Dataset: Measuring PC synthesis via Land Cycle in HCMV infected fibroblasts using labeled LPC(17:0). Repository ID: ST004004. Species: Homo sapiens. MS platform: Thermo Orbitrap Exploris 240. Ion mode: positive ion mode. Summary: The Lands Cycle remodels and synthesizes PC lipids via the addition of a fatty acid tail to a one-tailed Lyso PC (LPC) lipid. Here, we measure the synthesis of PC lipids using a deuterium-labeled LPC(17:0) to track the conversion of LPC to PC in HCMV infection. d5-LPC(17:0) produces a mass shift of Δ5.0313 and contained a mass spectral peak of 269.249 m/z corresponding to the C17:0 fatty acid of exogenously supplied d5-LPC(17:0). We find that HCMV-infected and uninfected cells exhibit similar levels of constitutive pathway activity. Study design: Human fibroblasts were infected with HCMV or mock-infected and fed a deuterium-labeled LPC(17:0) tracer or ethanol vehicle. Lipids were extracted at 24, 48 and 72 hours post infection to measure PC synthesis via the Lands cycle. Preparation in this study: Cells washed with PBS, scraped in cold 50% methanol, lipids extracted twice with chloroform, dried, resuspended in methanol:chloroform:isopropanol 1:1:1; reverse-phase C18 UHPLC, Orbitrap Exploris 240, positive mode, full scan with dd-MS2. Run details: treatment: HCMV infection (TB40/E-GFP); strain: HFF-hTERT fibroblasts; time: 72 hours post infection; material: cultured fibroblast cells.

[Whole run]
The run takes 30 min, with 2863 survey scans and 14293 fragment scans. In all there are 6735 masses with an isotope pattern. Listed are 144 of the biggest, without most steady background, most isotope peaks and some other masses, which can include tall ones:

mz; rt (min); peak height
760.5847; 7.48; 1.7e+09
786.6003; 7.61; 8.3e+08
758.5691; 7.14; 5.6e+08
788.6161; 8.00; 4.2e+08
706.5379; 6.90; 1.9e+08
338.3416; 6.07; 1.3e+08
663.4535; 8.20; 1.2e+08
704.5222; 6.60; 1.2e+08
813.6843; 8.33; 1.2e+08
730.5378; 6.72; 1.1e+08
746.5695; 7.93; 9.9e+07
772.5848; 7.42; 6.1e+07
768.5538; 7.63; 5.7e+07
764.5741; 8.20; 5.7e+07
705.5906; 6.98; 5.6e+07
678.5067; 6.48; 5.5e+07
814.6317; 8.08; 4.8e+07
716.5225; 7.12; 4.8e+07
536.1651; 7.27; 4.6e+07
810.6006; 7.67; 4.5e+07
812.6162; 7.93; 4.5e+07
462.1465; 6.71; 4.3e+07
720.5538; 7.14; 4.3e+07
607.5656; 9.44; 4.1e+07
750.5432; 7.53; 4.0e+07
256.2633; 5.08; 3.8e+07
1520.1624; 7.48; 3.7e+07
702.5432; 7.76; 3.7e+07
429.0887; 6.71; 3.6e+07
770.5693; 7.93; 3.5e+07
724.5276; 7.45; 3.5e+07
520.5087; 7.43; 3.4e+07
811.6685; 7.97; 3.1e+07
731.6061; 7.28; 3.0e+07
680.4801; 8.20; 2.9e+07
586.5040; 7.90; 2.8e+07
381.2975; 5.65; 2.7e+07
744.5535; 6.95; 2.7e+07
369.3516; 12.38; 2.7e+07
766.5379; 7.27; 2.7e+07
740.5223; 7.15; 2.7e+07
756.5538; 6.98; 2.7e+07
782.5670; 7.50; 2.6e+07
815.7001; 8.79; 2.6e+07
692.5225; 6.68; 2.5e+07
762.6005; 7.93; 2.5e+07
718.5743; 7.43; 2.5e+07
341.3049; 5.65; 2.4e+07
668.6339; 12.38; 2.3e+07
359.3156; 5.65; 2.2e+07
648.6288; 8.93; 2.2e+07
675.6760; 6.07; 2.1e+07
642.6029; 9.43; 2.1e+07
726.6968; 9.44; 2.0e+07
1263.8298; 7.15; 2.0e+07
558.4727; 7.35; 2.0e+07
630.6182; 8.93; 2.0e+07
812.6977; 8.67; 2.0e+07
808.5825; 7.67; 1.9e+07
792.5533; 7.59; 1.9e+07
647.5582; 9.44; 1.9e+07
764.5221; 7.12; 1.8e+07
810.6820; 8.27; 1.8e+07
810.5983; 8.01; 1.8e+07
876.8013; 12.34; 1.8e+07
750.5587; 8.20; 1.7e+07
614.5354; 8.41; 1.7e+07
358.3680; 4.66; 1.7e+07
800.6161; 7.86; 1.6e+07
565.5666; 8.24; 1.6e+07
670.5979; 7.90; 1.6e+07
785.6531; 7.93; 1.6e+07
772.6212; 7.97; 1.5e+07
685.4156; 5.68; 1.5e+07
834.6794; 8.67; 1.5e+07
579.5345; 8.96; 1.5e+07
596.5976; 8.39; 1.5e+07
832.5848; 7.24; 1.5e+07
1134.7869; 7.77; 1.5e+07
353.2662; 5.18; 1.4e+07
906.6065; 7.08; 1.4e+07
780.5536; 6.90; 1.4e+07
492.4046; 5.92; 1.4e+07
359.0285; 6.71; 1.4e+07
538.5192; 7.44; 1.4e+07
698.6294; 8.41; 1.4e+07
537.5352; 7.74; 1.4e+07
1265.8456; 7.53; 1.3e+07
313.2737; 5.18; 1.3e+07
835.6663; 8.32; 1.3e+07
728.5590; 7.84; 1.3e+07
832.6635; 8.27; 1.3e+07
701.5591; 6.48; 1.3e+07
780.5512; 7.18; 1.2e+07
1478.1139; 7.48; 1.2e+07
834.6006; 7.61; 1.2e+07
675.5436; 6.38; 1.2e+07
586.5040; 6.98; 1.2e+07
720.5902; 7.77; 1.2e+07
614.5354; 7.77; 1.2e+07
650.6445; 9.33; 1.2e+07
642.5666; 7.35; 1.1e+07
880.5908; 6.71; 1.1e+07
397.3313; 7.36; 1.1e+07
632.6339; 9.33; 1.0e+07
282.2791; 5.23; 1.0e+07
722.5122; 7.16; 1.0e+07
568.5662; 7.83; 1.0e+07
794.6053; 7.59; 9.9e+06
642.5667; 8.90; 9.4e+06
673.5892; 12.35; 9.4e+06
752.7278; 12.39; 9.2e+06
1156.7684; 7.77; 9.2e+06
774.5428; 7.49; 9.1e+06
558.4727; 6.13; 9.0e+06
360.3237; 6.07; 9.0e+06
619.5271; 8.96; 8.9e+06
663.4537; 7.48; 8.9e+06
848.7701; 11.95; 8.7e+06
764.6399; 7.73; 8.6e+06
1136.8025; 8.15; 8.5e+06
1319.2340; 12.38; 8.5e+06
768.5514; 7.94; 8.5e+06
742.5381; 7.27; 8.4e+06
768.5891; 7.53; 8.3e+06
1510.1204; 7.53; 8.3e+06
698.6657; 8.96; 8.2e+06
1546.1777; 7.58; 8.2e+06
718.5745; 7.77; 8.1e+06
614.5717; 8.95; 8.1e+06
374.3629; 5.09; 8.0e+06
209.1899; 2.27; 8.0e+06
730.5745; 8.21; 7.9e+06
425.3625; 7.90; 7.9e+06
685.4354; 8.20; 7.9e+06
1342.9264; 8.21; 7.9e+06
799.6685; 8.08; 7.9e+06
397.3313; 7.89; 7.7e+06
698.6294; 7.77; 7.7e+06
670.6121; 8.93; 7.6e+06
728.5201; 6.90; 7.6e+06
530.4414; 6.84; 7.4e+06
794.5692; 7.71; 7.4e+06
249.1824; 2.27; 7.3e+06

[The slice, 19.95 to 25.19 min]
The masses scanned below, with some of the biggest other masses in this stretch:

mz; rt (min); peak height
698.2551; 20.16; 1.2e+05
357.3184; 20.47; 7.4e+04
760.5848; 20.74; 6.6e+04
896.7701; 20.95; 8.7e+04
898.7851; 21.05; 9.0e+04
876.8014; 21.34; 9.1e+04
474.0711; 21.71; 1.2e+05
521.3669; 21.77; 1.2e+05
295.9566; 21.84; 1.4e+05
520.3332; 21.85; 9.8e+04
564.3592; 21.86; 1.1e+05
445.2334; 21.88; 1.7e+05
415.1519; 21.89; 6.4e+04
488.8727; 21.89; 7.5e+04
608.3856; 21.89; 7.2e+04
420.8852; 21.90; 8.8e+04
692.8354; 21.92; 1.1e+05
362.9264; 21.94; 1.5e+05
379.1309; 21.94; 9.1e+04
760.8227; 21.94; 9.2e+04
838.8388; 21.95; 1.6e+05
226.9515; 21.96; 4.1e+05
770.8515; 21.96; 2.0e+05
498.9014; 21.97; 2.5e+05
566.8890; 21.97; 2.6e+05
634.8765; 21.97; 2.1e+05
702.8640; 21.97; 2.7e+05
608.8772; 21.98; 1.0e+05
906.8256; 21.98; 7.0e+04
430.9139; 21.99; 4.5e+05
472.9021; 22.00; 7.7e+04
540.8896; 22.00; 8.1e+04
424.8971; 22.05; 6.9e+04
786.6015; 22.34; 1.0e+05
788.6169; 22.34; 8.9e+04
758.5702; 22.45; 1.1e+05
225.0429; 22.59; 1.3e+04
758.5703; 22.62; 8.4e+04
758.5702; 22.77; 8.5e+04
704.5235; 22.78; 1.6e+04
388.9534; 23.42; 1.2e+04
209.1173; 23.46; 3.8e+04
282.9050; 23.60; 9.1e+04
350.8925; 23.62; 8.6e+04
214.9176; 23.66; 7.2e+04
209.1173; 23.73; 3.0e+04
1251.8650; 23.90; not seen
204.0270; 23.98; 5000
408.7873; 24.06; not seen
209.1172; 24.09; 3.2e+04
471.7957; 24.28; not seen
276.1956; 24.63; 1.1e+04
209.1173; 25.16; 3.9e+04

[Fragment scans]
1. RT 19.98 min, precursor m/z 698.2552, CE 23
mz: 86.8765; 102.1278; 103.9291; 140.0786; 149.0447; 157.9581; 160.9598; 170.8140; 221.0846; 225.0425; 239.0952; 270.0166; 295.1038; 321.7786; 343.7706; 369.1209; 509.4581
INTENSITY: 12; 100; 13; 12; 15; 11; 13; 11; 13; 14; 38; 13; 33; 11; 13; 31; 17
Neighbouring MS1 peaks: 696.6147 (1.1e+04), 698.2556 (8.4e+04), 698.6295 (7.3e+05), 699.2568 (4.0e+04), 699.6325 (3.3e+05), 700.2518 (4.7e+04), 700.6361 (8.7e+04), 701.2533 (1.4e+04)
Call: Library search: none. No formula scored well. The spectrum may be mixed.

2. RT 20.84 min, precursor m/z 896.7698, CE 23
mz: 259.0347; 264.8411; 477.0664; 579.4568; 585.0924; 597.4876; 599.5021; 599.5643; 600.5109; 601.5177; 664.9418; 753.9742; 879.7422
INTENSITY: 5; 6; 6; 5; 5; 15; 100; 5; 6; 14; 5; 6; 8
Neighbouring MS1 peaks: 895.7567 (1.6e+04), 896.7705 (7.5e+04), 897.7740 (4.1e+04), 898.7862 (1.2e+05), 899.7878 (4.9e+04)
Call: Best ion formula, uncertain: C57H102NO6+.
Fragment ions: 879.7422 C57H99O6+ (loss of NH3); 601.5177 C39H69O4+; 599.5021 C39H67O4+; 597.4876 C39H65O4+

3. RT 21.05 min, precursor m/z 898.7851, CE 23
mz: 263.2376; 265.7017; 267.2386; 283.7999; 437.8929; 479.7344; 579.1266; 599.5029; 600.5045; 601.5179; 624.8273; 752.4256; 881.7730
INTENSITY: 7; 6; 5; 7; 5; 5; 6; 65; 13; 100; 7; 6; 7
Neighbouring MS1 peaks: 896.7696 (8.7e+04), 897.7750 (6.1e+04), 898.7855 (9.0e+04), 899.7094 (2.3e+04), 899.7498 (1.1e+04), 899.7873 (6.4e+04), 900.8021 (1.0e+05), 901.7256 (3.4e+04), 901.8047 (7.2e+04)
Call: C57H104NO6+; most likely C57H100O6 as [M+NH4]+. No structure assigned. Estimated probability 0.93. Likely class: Glycerolipids. This scan alone may not settle the call.
Fragment ions: 601.5179 C39H69O4+; 599.5029 C39H67O4+; 263.2376 C18H31O+

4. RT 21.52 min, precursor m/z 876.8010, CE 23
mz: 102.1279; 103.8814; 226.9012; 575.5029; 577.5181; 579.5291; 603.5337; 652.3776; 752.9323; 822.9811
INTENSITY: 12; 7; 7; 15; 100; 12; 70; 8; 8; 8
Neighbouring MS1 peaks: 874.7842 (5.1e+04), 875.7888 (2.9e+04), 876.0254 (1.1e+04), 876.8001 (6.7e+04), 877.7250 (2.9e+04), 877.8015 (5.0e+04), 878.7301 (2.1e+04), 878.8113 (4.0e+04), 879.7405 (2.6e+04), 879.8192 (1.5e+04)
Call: The ion is C55H106NO6+. Estimated probability 1.00. Likely class: Glycerolipids.
Fragment ions: 603.5337 C39H71O4+; 577.5181 C37H69O4+; 575.5029 C37H67O4+

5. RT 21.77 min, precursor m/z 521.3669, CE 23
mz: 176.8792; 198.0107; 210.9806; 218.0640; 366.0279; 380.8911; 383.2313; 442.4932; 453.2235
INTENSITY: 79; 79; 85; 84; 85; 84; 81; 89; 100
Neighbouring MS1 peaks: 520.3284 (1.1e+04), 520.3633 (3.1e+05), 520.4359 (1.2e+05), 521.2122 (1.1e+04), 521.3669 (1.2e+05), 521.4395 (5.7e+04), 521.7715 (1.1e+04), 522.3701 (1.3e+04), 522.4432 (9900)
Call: Best ion formula, uncertain: C30H50NO6+. The selected precursor is its M+1 isotope peak.

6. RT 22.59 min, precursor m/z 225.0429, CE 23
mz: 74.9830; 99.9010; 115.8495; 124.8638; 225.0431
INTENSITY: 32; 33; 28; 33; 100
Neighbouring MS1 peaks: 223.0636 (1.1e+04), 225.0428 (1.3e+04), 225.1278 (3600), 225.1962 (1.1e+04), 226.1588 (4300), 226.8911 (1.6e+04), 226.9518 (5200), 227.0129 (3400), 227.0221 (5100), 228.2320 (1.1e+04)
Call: Likely inorganic or metal-containing ion. Estimated probability 0.65. The spectrum may be mixed.

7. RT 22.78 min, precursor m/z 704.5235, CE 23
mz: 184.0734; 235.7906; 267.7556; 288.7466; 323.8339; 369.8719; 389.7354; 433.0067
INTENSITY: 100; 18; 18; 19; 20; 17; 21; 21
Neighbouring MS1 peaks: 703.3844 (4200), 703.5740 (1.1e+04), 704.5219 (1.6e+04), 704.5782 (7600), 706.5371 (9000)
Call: Level 3: PC 30:1 | C38H74NO8P | [M+H]+.
Fragment ions: 184.0734 C5H15NO4P+

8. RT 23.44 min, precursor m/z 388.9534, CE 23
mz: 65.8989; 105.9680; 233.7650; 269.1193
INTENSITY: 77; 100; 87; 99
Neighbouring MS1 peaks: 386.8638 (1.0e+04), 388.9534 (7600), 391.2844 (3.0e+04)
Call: Likely inorganic or metal-containing ion. Estimated probability 0.65.

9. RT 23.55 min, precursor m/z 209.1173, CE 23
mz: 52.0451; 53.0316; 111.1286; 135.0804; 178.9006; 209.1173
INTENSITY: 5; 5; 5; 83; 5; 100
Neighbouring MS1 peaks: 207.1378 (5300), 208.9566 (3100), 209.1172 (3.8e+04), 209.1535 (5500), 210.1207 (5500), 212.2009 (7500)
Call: The ion is C12H17O3+. Estimated probability 0.94.
Fragment ions: 209.1173 C12H17O3+ precursor; 135.0804 C9H11O+ (loss of C3H6O2)

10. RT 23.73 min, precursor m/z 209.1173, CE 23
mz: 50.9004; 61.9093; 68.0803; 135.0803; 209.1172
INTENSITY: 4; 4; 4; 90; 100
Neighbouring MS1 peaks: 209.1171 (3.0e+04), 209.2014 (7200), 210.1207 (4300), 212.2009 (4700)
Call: The ion is C12H17O3+. Estimated probability 0.98.
Fragment ions: 209.1172 C12H17O3+ precursor; 135.0803 C9H11O+ (loss of C3H6O2)

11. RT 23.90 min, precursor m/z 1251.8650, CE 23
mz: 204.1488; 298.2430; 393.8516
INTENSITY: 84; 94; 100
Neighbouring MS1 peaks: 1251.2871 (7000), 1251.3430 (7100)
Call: Best ion formula, uncertain: C62H115N12O14+.

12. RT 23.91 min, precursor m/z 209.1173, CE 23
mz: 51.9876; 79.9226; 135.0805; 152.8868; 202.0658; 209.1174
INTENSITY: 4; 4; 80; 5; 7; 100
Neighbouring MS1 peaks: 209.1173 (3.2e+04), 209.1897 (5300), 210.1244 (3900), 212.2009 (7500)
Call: The ion is C12H17O3+. Estimated probability 0.95.
Fragment ions: 209.1174 C12H17O3+ precursor; 135.0805 C9H11O+ (loss of C3H6O2)

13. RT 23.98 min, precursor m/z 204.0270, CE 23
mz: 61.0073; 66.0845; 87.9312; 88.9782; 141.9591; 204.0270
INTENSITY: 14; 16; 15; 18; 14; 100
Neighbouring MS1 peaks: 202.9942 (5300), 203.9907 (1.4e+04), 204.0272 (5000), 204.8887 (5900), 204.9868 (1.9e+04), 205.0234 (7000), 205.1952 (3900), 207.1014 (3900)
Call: Likely inorganic or metal-containing ion. Estimated probability 0.65. The spectrum may be mixed.

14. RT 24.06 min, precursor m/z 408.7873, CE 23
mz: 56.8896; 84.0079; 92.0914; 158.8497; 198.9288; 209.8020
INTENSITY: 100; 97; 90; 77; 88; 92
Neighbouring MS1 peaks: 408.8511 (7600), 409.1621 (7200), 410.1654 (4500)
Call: Likely inorganic or metal-containing ion. Estimated probability 0.65.

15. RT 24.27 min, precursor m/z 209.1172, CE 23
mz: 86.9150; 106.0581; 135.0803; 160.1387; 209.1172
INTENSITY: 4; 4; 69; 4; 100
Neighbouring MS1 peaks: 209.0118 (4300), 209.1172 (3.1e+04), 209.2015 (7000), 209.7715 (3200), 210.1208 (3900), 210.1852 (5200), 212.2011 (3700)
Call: The ion is C12H17O3+. Estimated probability 0.98.
Fragment ions: 209.1172 C12H17O3+ precursor; 135.0803 C9H11O+ (loss of C3H6O2)

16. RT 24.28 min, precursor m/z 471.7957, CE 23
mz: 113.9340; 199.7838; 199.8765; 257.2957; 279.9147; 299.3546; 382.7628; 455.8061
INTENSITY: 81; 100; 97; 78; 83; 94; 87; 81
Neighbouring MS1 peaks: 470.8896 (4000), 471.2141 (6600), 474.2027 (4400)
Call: Likely inorganic or metal-containing ion. Estimated probability 0.65.

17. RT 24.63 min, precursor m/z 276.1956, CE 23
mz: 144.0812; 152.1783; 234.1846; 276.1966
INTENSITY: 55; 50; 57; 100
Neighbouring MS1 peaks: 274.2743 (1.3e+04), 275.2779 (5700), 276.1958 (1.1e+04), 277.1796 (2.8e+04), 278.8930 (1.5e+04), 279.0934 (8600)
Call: The ion is C17H26NO2+. Estimated probability 0.93.
Fragment ions: 276.1966 C17H26NO2+ precursor; 234.1846 C15H24NO+ (loss of C2H2O); 144.0812 C10H10N+

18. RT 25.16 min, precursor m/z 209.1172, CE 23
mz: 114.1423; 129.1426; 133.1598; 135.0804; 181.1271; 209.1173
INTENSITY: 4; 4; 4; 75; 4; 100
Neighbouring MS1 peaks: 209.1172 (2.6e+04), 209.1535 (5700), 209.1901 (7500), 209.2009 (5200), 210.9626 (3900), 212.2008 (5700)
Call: The ion is C12H17O3+. Estimated probability 0.98.
Fragment ions: 209.1173 C12H17O3+ precursor; 135.0804 C9H11O+ (loss of C3H6O2)

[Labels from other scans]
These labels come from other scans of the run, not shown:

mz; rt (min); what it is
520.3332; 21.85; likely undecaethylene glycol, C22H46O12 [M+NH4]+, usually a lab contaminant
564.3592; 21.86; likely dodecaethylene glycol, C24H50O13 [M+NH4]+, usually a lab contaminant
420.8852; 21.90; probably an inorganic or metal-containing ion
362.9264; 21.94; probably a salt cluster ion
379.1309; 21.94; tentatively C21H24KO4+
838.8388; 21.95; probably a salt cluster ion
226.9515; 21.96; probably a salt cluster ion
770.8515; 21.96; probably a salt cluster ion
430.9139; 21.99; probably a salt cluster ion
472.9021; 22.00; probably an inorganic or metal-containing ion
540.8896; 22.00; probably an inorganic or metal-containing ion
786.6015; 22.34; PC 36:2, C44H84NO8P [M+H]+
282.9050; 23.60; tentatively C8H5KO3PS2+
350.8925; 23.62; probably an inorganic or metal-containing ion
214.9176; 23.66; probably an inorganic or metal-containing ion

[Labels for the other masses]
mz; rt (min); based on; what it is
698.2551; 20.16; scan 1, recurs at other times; unknown (perhaps background, or a peak's tail)
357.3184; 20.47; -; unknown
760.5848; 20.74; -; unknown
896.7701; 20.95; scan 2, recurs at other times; tentatively C57H102NO6+ (perhaps background, or a peak's tail)
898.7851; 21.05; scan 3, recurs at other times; probably C57H100O6 [M+NH4]+ (perhaps background, or a peak's tail)
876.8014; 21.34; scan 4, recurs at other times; C55H106NO6+ (perhaps background, or a peak's tail)
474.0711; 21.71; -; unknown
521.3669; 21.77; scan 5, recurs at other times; perhaps an isotope peak of C30H50NO6+ (perhaps background, or a peak's tail)
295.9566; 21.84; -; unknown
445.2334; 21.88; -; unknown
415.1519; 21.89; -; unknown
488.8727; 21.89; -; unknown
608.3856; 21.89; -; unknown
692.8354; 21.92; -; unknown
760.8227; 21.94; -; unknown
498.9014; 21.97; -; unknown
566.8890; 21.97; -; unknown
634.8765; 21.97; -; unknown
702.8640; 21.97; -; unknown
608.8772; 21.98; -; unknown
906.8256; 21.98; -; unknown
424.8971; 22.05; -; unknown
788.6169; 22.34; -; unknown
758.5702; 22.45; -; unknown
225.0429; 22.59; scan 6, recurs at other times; probably an inorganic or metal-containing ion (perhaps background, or a peak's tail)
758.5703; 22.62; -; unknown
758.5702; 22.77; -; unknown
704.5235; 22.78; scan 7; PC 30:1, C38H74NO8P [M+H]+
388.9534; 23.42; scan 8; probably an inorganic or metal-containing ion
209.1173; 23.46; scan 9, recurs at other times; C12H17O3+ (perhaps background, or a peak's tail)
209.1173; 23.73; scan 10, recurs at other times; C12H17O3+ (perhaps background, or a peak's tail)
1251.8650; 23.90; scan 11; tentatively C62H115N12O14+ (not in the survey scan, so doubtful)
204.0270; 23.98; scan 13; probably an inorganic or metal-containing ion
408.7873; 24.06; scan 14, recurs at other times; probably an inorganic or metal-containing ion (not in the survey scan, so doubtful) (perhaps background, or a peak's tail)
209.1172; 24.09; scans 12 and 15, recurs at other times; C12H17O3+ (perhaps background, or a peak's tail)
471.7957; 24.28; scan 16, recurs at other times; probably an inorganic or metal-containing ion (not in the survey scan, so doubtful) (perhaps background, or a peak's tail)
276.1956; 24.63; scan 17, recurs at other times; C17H26NO2+ (perhaps background, or a peak's tail)
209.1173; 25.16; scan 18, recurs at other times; C12H17O3+ (perhaps background, or a peak's tail)